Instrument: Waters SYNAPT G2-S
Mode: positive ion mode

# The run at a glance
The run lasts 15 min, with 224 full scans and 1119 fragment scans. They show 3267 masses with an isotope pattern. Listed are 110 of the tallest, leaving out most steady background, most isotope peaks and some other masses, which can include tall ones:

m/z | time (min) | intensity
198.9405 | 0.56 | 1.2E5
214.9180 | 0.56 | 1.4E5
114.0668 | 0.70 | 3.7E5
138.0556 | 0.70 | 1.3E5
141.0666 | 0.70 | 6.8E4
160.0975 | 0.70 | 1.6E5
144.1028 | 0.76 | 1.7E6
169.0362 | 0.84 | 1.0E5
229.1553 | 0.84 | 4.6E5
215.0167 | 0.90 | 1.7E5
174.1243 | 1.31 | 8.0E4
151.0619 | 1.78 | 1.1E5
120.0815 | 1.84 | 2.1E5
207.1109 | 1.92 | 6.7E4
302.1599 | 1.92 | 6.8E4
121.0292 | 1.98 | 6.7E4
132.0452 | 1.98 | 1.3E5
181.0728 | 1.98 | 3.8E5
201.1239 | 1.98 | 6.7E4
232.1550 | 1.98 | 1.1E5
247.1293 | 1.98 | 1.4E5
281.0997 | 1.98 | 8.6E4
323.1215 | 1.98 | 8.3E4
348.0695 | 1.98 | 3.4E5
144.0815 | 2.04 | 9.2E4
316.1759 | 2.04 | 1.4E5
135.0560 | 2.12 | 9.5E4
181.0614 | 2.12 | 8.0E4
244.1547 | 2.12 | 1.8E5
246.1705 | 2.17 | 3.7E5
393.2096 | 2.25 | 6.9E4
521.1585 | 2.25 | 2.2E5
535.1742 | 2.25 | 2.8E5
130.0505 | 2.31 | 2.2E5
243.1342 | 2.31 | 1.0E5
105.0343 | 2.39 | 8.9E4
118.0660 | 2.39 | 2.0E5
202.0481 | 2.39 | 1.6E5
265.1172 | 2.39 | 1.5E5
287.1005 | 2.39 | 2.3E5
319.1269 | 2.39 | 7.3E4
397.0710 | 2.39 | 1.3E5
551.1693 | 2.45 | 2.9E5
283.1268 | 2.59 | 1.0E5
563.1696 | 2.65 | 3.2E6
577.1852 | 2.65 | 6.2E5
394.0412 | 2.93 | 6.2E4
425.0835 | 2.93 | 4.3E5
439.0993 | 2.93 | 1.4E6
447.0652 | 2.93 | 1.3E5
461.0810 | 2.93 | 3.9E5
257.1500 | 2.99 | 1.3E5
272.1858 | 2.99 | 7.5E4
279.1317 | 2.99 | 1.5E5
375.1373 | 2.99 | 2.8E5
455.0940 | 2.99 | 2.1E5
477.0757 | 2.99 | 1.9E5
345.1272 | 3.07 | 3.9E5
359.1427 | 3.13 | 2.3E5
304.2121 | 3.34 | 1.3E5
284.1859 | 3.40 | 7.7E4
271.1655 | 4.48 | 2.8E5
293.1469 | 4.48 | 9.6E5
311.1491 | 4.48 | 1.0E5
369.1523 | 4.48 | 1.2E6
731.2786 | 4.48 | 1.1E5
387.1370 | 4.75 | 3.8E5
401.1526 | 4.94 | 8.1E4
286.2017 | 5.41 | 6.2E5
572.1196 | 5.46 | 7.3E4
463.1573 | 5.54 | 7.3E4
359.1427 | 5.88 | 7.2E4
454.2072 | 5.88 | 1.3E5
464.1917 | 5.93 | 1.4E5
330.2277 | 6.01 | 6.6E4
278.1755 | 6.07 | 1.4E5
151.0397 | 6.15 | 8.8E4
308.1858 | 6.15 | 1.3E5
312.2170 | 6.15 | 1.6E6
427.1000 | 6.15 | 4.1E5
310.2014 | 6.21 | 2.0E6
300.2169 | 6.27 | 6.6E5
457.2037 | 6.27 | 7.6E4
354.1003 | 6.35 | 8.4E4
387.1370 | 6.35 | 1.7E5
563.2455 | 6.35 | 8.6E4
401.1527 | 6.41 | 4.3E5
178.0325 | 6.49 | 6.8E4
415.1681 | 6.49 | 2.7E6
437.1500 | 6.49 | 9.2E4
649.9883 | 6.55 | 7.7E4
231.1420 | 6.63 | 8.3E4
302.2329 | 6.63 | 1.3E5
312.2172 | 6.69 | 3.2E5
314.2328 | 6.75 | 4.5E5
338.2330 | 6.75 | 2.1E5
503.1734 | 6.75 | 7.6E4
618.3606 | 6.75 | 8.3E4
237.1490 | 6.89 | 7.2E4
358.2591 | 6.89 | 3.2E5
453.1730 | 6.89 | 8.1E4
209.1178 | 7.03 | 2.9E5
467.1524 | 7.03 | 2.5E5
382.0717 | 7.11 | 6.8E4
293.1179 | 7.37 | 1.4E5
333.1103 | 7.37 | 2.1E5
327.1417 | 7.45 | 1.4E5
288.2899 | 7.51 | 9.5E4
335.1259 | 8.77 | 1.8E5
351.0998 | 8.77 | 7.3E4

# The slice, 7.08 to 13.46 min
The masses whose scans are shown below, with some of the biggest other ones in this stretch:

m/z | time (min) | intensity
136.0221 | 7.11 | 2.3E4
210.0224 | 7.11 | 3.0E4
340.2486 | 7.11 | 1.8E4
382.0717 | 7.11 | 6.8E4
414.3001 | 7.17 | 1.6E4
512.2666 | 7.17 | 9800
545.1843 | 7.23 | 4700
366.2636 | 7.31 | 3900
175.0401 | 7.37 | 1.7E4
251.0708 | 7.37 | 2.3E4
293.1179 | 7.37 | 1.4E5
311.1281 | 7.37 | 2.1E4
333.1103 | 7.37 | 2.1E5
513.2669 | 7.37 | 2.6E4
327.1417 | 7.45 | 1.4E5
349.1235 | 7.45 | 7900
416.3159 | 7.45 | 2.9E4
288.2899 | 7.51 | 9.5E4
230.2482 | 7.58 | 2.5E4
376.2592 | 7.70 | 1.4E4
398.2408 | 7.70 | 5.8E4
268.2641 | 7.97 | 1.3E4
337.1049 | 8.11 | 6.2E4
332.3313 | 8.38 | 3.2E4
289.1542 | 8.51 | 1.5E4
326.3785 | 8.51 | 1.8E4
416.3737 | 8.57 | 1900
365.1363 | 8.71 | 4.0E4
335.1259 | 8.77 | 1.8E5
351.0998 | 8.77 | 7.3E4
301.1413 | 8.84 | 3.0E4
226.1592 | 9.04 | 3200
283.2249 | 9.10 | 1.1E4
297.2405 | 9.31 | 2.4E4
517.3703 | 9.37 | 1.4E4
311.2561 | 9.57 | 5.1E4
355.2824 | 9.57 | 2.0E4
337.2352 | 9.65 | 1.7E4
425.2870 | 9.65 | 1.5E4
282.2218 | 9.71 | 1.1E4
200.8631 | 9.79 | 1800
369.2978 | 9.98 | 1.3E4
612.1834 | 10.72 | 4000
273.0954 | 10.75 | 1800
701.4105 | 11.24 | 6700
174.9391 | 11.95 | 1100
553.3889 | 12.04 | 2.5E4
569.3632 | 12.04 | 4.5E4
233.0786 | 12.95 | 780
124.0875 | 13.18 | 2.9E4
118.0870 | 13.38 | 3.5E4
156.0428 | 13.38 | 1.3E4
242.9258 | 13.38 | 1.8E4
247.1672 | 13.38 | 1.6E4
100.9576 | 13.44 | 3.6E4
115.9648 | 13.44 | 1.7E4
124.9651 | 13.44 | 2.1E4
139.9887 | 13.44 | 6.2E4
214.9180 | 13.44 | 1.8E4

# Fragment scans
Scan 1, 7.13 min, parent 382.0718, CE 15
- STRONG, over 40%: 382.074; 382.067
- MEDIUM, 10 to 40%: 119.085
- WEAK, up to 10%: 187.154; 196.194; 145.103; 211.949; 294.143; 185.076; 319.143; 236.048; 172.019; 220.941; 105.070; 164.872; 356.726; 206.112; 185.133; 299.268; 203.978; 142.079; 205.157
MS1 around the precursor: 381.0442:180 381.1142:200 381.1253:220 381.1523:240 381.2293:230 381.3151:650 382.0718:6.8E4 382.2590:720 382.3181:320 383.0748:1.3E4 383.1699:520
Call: Low-mass fragments fit 105.070 C8H9+. No confident formula. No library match.

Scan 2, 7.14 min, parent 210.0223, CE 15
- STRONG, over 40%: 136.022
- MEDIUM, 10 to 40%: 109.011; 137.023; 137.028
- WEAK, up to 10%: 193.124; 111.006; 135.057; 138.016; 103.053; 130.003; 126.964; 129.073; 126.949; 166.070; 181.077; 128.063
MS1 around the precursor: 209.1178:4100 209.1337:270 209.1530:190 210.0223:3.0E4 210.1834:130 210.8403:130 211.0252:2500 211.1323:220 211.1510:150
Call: Precursor loses C2H2O3 to 136.022. Tentative formulas, best first: C9H8NO3S+ 0.81. Top candidate: [M+H]+ of C9H7NO3S. Assuming C9H8NO3S+: fragments: 136.022 C7H6NS+, 109.011 C6H5S+. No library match.

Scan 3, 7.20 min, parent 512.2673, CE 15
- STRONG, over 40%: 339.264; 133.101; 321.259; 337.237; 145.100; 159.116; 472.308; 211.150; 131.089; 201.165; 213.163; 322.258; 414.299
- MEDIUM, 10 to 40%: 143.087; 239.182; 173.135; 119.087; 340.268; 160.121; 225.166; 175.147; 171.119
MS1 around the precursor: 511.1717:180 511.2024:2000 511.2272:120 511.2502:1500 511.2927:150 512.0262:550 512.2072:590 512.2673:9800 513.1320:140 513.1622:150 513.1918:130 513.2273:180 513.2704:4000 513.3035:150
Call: Low-mass fragments fit 143.087 C11H11+. No confident formula. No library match.

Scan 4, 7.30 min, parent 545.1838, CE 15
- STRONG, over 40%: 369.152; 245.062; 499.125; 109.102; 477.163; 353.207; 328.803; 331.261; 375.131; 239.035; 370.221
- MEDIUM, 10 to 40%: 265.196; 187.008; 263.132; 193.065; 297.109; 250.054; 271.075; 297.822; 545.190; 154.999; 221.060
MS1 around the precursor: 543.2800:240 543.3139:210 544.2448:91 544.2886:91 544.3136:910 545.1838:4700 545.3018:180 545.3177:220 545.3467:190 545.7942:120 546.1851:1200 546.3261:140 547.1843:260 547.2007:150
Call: Precursor loses C6H8O6 to 369.152. Low-mass fragments fit 109.102 C8H13+. No confident formula. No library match.

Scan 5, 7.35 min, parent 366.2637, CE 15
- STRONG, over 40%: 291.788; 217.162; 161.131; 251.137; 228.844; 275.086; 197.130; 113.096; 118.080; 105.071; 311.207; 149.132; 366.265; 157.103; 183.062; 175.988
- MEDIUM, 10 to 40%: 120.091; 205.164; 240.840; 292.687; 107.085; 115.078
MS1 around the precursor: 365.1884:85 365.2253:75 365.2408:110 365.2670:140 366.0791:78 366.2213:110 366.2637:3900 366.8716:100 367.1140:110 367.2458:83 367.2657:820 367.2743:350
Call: Tentative composition C21H36NO4+. This scan alone may not settle the call. Some main peaks are unassigned, so the spectrum may be mixed.

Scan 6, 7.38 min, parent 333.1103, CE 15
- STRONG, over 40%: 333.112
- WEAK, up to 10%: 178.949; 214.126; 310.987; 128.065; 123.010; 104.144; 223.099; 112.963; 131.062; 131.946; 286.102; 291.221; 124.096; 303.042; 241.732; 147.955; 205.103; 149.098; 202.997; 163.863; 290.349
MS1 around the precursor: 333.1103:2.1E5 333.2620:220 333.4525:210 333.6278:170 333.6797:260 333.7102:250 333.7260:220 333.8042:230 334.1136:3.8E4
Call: Tentative composition C19H18NaO4+. Another ion of the same compound would help confirm this.

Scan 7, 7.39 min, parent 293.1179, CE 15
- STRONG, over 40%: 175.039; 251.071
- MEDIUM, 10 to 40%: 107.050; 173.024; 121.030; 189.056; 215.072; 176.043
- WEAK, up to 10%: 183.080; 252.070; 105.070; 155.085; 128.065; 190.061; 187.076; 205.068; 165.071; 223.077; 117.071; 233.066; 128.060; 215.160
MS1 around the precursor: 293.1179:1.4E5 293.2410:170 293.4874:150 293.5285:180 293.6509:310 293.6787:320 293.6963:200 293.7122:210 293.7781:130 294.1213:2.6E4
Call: Likely formula C19H16O3 ([M+H]+, ion C19H17O3+). (p = 0.79). Likely class: Coumarins and derivatives.
Structure candidates, most likely first: 2-methyl-4-phenyl-3,4-dihydro-2H-pyrano[3,2-c]chromen-5-one, CC1CC(c2ccccc2)c2c(c3ccccc3oc2=O)O1 as [M+H]+, p=0.19 | S,R-Warfarin alcohol, CC(O)CC(c1ccccc1)c1c(O)c2ccccc2oc1=O as [M+H-H2O]+, p=0.10 | something else, p=0.71
Peak assignments: 251.071: C16H11O3+ | 215.072: C13H11O3+ | 189.056: C11H9O3+ | 187.076: C12H11O2+ | 183.080: C13H11O+ | 175.039: C10H7O3+ | 155.085: C12H11+ | 121.030: C7H5O2+ | 107.050: C7H7O+ | 105.070: C8H9+

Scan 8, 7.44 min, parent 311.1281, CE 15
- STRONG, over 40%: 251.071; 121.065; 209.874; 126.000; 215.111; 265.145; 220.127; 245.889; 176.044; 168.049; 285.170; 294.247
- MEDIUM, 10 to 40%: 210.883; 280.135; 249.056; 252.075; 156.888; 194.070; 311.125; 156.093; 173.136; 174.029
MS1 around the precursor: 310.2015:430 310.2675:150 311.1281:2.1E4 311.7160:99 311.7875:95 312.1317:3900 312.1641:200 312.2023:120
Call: Tentative composition C19H19O4+. Some main peaks are unassigned, so the spectrum may be mixed.

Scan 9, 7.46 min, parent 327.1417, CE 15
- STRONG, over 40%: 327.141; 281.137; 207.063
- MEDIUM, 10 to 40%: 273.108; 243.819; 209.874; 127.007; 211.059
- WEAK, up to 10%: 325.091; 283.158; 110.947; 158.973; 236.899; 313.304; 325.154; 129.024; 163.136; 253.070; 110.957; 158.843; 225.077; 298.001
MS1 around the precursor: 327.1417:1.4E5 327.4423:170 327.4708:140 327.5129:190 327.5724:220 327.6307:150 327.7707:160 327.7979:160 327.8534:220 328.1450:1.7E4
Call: Precursor loses CH2O2 to 281.137. No confident formula. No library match.

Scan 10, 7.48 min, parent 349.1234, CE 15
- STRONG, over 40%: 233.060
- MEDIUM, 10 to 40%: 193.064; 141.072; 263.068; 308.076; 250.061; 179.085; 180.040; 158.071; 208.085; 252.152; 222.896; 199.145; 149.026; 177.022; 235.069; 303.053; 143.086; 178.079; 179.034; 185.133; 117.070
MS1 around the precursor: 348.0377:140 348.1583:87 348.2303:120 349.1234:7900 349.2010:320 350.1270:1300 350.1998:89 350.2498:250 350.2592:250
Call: Low-mass fragments fit 143.086 C11H11+, 117.070 C9H9+. No confident formula. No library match.

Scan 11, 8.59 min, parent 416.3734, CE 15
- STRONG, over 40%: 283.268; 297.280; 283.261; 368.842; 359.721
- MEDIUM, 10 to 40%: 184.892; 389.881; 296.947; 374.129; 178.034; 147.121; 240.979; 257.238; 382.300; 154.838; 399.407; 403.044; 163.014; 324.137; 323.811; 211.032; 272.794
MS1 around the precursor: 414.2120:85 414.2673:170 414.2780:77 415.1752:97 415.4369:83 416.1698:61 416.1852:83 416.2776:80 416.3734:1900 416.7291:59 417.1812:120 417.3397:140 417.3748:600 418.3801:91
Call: Tentative composition C24H50NO4+. This scan alone may not settle the call. Some main peaks are unassigned, so the spectrum may be mixed.

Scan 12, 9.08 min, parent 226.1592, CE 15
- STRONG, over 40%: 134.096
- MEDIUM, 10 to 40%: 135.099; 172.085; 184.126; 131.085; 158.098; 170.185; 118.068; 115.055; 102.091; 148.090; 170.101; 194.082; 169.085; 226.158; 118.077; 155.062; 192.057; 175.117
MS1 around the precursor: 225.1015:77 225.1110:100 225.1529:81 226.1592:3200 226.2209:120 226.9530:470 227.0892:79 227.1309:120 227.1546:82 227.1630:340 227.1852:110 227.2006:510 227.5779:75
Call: Precursor loses C5H8 to 158.098. Tentative formulas, best first: C16H20N+ 0.80. Top candidate: [M+H]+ of C16H19N. Assuming C16H20N+: assigned product ions: 158.098 C11H12N+, 134.096 C9H12N+, 131.085 C10H11+, 115.055 C9H7+. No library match.

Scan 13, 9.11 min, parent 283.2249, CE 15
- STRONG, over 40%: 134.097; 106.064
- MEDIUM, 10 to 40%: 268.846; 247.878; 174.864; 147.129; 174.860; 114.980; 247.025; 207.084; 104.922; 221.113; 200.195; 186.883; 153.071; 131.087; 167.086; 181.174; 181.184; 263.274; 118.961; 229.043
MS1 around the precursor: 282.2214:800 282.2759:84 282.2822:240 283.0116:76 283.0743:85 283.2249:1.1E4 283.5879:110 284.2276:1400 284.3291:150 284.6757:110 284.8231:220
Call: No confident formula. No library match.

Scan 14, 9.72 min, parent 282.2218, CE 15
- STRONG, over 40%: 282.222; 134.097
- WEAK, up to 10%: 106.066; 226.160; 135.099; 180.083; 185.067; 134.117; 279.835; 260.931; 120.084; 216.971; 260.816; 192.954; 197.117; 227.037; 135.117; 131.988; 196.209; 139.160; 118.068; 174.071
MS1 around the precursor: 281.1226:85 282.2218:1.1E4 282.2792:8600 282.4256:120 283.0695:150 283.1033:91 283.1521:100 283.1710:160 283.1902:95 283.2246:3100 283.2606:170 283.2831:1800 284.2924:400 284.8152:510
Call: [M+H]+ of C20H27N; a weak lead is DBDPA, CC(C)(C)c1ccc(Nc2ccc(C(C)(C)C)cc2)cc1 or something close to it. (p = 0.58). Likely class: Benzene and substituted derivatives.
Structure candidates for C20H27N [M+H]+, most likely first: DBDPA, CC(C)(C)c1ccc(Nc2ccc(C(C)(C)C)cc2)cc1, p=0.43 | something else, p=0.57
Peak assignments: 282.222: C20H28N+ precursor | 226.160: C16H20N+ | 135.117: C10H15+ | 134.097: C9H12N+ | 106.066: C7H8N+

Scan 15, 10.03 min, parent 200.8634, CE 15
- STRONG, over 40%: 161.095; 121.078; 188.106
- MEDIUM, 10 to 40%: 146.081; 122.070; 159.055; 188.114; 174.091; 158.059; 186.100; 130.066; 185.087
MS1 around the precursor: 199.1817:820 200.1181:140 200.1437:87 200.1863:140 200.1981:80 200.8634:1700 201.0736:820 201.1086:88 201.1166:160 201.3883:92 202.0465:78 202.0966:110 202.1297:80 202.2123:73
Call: No confident formula. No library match. The spectrum may be mixed.

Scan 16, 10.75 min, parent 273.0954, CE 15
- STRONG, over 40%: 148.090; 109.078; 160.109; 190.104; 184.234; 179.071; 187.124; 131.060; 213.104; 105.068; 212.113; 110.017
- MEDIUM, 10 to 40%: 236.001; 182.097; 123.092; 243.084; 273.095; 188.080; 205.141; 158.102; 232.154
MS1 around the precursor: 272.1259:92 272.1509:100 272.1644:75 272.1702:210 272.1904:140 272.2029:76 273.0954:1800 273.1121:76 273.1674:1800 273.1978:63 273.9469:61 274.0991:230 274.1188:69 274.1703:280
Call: Precursor loses CH2O to 243.084. Low-mass fragments fit 123.092 C7H11N2+. No confident formula. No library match. The spectrum may be mixed.

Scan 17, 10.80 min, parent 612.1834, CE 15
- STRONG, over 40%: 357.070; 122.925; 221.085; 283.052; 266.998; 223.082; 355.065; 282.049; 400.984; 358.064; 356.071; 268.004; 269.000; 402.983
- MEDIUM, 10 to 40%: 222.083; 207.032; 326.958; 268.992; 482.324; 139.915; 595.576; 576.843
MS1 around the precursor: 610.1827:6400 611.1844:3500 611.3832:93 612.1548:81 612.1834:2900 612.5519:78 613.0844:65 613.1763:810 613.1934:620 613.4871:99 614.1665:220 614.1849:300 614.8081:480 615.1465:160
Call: Likely siloxane background ion. This scan alone may not settle the call. (p = 0.93)

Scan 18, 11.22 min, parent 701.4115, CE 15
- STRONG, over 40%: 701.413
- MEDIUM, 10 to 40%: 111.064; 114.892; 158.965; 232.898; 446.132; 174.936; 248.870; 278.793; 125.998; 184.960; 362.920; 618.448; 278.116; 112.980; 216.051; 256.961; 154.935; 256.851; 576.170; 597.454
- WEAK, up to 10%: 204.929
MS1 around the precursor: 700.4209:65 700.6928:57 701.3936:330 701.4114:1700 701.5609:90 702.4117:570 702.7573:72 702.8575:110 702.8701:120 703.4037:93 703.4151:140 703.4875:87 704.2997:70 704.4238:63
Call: Tentative composition C42H63KO4P+. Another ion of the same compound would help confirm this.

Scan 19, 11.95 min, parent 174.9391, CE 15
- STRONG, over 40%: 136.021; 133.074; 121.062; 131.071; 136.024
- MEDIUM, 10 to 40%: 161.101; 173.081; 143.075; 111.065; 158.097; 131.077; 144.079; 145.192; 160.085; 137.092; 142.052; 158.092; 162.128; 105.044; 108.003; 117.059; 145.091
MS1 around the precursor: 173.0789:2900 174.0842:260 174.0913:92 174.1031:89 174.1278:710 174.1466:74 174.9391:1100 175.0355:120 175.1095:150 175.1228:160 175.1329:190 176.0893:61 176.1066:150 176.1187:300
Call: No confident formula. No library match. The spectrum may be mixed.

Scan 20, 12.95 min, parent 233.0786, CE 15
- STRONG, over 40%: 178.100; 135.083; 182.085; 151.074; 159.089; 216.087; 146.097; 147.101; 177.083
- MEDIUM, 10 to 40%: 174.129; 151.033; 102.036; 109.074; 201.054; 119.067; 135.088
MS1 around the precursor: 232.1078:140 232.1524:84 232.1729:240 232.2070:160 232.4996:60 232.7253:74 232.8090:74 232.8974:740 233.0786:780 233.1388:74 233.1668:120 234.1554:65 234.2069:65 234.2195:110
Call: No confident formula. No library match. The spectrum may be mixed.

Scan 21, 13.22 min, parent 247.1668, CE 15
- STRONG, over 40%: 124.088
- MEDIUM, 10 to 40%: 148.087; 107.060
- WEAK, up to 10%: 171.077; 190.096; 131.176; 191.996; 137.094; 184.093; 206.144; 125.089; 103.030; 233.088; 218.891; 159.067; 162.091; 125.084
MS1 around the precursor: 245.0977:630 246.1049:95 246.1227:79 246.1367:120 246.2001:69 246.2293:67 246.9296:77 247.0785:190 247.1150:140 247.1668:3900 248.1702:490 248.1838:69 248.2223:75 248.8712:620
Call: The ion is C12H19N6+. (p = 0.99).
Peak assignments: 148.087: C8H10N3+ | 124.088: C6H10N3+ | 107.060: C6H7N2+

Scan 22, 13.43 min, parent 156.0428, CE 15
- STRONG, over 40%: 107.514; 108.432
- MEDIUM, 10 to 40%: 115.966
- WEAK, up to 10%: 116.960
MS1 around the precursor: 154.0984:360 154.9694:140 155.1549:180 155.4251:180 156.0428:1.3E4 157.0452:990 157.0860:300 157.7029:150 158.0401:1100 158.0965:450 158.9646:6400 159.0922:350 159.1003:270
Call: Tentative composition C5H11KNO2+. Another ion of the same compound would help confirm this. Some main peaks are unassigned, so the spectrum may be mixed.

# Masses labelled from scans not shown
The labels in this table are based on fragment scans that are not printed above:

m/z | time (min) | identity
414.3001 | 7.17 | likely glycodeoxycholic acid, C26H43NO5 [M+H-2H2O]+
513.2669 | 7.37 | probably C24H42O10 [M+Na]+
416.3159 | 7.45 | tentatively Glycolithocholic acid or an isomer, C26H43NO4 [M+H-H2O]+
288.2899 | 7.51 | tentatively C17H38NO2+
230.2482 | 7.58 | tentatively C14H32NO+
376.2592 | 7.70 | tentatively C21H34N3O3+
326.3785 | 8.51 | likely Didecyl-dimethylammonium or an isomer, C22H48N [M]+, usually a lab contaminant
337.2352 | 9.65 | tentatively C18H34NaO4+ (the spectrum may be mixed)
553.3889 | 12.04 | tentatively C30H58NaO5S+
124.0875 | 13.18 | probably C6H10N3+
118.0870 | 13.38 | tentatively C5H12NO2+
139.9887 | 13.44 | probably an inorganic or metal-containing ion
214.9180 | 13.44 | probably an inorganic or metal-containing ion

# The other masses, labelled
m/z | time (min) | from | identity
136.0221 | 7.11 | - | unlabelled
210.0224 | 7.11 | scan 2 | unlabelled
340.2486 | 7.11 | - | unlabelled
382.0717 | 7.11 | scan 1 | unlabelled
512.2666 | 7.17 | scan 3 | unlabelled
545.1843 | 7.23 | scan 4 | unlabelled
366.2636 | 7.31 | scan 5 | tentatively C21H36NO4+ (the spectrum may be mixed)
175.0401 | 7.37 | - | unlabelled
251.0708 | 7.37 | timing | probably an in-source fragment of the molecule that gives 311.1281 (tentatively C19H19O4+)
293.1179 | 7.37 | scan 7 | probably C19H16O3 [M+H]+
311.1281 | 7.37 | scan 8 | tentatively C19H19O4+ (the spectrum may be mixed)
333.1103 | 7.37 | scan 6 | tentatively C19H18NaO4+
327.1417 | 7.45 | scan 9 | unlabelled
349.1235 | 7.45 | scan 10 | unlabelled
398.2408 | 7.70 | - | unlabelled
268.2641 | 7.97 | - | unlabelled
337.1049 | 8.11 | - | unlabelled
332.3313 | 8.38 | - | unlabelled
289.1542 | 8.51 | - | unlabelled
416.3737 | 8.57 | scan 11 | tentatively C24H50NO4+ (the spectrum may be mixed)
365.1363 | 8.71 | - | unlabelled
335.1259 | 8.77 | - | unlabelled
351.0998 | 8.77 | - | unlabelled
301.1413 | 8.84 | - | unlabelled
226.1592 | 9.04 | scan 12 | unlabelled
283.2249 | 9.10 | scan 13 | unlabelled
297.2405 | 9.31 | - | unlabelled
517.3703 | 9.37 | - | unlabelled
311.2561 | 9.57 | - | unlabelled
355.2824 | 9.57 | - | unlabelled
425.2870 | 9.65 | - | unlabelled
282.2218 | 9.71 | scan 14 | tentatively DBDPA or an isomer, C20H27N [M+H]+, usually a lab contaminant
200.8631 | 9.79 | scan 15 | unlabelled
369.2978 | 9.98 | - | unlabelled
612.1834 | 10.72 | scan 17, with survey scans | probably an isotope peak of 610.1828
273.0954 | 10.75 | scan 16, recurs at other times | unlabelled (perhaps background, or a peak's tail)
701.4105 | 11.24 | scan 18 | tentatively C42H63KO4P+
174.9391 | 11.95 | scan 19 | unlabelled
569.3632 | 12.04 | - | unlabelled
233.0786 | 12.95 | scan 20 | unlabelled
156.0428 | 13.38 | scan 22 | tentatively C5H11KNO2+ (the spectrum may be mixed)
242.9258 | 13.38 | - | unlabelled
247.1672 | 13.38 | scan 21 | C12H19N6+
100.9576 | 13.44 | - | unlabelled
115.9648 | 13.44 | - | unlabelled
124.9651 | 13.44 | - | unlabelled